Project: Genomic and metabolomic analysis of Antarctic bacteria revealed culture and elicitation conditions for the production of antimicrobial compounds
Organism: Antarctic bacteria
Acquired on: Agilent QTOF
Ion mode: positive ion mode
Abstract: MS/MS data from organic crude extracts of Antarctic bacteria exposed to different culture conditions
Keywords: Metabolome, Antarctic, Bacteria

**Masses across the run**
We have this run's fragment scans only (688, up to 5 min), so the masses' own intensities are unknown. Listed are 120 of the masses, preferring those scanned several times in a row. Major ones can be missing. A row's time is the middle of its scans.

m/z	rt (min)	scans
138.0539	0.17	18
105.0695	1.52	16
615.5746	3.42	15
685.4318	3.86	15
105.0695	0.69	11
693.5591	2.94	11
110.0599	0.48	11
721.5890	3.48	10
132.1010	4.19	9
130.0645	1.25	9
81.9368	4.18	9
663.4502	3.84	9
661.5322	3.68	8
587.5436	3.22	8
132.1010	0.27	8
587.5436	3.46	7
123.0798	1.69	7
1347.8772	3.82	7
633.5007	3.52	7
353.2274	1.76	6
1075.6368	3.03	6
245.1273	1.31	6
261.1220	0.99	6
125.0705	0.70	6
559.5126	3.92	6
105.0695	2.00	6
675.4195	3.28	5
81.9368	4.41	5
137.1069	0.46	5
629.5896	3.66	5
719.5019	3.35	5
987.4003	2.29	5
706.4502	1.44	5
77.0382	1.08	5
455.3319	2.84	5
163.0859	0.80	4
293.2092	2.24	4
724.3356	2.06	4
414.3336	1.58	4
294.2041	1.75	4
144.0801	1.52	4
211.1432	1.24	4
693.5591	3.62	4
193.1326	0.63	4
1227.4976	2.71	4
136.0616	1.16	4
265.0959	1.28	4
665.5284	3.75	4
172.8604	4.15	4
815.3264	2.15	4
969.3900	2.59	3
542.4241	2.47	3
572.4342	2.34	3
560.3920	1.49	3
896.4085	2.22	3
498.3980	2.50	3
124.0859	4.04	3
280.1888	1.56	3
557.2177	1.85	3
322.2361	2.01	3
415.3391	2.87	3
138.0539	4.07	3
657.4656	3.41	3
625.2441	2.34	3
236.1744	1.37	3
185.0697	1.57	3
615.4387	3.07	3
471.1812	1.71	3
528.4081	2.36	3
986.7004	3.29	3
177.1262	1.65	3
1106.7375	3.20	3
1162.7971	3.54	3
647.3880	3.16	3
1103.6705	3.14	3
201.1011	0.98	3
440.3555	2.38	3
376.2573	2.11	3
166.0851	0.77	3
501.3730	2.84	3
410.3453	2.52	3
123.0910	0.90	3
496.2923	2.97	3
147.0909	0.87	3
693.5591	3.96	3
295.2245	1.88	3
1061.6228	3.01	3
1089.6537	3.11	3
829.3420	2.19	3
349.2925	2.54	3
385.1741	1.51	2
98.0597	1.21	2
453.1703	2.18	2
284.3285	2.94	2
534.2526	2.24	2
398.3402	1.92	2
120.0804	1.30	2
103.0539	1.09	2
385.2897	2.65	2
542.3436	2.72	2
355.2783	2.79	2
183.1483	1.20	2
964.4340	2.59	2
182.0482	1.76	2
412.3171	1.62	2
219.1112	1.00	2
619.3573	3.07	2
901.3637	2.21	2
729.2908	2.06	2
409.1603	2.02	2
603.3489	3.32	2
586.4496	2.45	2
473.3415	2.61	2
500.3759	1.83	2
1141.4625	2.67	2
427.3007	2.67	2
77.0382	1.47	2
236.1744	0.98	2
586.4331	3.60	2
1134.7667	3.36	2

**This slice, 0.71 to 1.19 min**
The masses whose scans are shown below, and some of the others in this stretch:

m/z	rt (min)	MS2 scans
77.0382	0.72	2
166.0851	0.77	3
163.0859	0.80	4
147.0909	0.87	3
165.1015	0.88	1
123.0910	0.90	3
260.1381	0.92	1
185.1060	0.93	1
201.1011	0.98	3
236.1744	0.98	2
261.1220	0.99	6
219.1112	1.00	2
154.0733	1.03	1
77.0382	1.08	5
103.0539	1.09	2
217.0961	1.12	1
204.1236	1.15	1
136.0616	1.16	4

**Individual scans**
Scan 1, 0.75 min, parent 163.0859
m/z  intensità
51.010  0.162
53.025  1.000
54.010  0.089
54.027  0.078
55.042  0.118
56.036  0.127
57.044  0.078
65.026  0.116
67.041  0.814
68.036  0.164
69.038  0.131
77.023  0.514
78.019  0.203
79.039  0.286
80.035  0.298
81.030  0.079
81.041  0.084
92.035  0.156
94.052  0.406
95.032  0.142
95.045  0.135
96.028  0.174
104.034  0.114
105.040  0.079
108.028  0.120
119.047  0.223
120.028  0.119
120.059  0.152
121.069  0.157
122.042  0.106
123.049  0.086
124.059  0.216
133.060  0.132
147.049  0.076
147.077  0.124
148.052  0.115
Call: By mass alone: 57.044 C2H5N2+.

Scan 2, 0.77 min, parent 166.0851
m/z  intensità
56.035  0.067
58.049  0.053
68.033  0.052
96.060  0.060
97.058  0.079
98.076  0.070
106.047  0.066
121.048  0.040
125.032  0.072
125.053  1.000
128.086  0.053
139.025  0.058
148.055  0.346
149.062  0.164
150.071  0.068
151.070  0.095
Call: Tentative composition C9H12NO2+.

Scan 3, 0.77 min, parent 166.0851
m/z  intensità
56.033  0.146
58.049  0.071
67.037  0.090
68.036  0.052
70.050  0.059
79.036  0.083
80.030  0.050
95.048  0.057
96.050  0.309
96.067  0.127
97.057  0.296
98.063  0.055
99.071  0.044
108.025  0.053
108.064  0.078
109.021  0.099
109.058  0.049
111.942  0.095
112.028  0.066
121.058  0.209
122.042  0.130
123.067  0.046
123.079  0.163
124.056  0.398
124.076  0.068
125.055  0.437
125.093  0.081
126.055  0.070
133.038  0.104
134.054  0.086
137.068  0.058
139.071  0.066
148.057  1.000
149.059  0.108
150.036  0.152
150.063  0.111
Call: Tentative composition C9H12NO2+. Much of the strong signal is not assigned to this ion.

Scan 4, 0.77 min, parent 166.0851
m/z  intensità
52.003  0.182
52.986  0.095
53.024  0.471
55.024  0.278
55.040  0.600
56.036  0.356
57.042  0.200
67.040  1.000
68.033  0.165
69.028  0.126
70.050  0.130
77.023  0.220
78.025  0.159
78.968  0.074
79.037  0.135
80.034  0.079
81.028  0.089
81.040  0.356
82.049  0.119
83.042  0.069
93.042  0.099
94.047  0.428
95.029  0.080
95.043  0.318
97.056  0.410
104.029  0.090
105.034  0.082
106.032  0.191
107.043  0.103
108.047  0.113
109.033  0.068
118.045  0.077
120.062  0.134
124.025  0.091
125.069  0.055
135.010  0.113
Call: Tentative composition C9H12NO2+. Much of the strong signal is not assigned to this ion.

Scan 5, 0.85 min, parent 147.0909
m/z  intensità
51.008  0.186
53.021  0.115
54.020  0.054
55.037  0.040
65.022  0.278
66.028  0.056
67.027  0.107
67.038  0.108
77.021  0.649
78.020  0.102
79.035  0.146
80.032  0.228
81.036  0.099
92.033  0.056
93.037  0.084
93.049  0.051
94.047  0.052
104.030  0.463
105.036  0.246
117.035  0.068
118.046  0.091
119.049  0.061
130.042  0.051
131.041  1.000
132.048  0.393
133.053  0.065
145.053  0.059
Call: Tentative composition C9H11N2+. This scan alone may not settle the call. Much of the strong signal is not assigned to this ion.

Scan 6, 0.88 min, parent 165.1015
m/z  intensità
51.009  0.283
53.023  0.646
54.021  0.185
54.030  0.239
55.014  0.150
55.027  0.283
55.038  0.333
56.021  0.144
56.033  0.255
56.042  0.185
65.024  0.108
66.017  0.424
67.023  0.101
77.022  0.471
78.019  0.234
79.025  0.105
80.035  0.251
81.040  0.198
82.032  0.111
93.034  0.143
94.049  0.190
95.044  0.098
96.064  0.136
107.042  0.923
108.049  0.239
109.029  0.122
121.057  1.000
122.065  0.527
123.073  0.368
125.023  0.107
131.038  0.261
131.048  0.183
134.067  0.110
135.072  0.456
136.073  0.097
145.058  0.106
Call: Tentative composition C9H13N2O+. Another ion of the same compound would help confirm this. Much of the strong signal is not assigned to this ion.

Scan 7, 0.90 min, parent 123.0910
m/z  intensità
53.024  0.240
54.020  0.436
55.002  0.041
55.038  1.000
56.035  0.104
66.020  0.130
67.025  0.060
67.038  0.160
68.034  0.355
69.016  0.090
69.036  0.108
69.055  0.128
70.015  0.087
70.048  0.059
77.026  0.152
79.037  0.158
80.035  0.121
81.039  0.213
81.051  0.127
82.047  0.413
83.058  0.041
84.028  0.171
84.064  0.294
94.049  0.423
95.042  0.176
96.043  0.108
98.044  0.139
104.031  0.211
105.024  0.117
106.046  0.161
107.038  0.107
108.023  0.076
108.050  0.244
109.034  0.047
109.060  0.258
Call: Tentative composition C7H11N2+. Much of the strong signal is not assigned to this ion.

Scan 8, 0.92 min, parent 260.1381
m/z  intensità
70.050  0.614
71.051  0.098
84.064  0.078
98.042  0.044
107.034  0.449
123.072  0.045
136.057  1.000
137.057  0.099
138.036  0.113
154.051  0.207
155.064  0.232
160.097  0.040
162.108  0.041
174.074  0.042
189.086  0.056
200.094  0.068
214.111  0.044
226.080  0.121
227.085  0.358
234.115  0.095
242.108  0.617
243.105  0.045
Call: Tentative composition C14H18N3O2+. Another ion of the same compound would help confirm this. Much of the strong signal is not assigned to this ion.

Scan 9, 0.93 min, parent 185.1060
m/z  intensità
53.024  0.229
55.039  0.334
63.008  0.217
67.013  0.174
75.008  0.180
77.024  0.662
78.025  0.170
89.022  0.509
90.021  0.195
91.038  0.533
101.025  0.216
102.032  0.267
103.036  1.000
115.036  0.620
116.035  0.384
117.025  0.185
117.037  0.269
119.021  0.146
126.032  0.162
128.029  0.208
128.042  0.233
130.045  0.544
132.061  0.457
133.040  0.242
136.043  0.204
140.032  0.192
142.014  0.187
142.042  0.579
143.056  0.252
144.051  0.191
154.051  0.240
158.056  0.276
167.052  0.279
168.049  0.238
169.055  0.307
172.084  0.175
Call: Neutral losses: C3H9N to 126.032.

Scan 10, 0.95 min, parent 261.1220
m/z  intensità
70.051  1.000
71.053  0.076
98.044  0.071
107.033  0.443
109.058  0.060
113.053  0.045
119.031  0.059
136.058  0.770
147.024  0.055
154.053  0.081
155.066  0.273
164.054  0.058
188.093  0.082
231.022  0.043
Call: Tentative composition C14H17N2O3+. This scan alone may not settle the call. Much of the strong signal is not assigned to this ion.

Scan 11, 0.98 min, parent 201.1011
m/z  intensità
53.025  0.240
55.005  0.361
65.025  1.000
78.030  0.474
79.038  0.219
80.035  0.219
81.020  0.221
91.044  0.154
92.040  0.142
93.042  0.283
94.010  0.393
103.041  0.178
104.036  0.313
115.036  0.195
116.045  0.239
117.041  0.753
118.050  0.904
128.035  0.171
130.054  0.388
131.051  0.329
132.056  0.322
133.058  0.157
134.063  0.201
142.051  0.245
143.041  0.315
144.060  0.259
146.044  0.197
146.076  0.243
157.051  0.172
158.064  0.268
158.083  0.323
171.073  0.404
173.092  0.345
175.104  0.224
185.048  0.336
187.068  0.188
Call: Tentative composition C12H13N2O+. Much of the strong signal is not assigned to this ion.

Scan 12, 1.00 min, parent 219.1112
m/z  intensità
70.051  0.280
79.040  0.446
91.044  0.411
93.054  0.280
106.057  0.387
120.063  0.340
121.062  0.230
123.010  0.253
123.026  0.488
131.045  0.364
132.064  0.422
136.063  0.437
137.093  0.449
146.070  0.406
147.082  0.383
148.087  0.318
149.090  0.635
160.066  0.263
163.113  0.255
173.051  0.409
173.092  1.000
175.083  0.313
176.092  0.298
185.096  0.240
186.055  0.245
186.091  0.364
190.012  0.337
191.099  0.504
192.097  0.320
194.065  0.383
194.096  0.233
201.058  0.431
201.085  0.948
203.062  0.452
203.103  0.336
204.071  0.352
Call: Unassigned.

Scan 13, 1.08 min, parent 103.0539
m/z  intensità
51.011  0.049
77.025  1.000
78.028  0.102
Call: Tentative composition C8H7+. Another ion of the same compound would help confirm this. Much of the strong signal is not assigned to this ion.

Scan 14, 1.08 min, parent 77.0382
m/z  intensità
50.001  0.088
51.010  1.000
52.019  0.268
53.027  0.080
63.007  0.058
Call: Tentative composition C6H5+. Possibly formed in the source. Much of the strong signal is not assigned to this ion.

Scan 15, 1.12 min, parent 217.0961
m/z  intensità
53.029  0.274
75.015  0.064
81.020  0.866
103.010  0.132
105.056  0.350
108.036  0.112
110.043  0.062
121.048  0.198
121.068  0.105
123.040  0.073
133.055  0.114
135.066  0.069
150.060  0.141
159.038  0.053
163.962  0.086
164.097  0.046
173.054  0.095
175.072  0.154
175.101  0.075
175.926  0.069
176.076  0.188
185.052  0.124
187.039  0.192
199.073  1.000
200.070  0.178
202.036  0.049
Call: Tentative composition C10H14N2NaO2+. Another ion of the same compound would help confirm this.

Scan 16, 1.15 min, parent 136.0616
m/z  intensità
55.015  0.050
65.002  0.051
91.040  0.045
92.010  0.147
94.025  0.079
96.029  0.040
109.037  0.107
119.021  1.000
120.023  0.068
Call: Tentative composition C5H6N5+. This scan alone may not settle the call. Much of the strong signal is not assigned to this ion.

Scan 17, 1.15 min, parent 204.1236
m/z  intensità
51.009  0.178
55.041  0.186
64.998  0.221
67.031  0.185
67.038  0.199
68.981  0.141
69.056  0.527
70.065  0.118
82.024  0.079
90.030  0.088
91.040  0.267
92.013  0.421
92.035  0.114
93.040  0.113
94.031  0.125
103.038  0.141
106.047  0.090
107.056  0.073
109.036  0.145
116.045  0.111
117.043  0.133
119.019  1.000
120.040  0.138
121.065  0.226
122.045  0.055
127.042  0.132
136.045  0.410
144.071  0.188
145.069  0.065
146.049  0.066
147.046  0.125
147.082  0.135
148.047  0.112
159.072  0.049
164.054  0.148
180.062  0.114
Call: The ion is C10H14N5+. This scan alone may not settle the call. Much of the strong signal is not assigned to this ion.

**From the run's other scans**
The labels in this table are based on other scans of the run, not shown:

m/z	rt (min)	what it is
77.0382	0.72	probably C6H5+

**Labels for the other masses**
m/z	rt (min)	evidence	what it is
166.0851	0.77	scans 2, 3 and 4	tentatively C9H12NO2+
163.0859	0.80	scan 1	unknown
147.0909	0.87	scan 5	tentatively C9H11N2+ (the spectrum may be mixed)
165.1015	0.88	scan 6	tentatively C9H13N2O+ (the spectrum may be mixed)
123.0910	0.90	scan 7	tentatively C7H11N2+ (the spectrum may be mixed)
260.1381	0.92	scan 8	tentatively C14H18N3O2+ (the spectrum may be mixed)
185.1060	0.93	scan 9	unknown
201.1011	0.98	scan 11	tentatively C12H13N2O+ (the spectrum may be mixed)
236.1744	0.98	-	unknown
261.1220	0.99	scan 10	tentatively C14H17N2O3+ (the spectrum may be mixed)
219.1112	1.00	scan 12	unknown
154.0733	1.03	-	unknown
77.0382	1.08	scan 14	tentatively C6H5+ (the spectrum may be mixed)
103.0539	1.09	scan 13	tentatively C8H7+ (the spectrum may be mixed)
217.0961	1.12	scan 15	tentatively C10H14N2NaO2+
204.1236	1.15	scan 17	probably C10H14N5+ (the spectrum may be mixed)
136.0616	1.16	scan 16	tentatively C5H6N5+ (the spectrum may be mixed)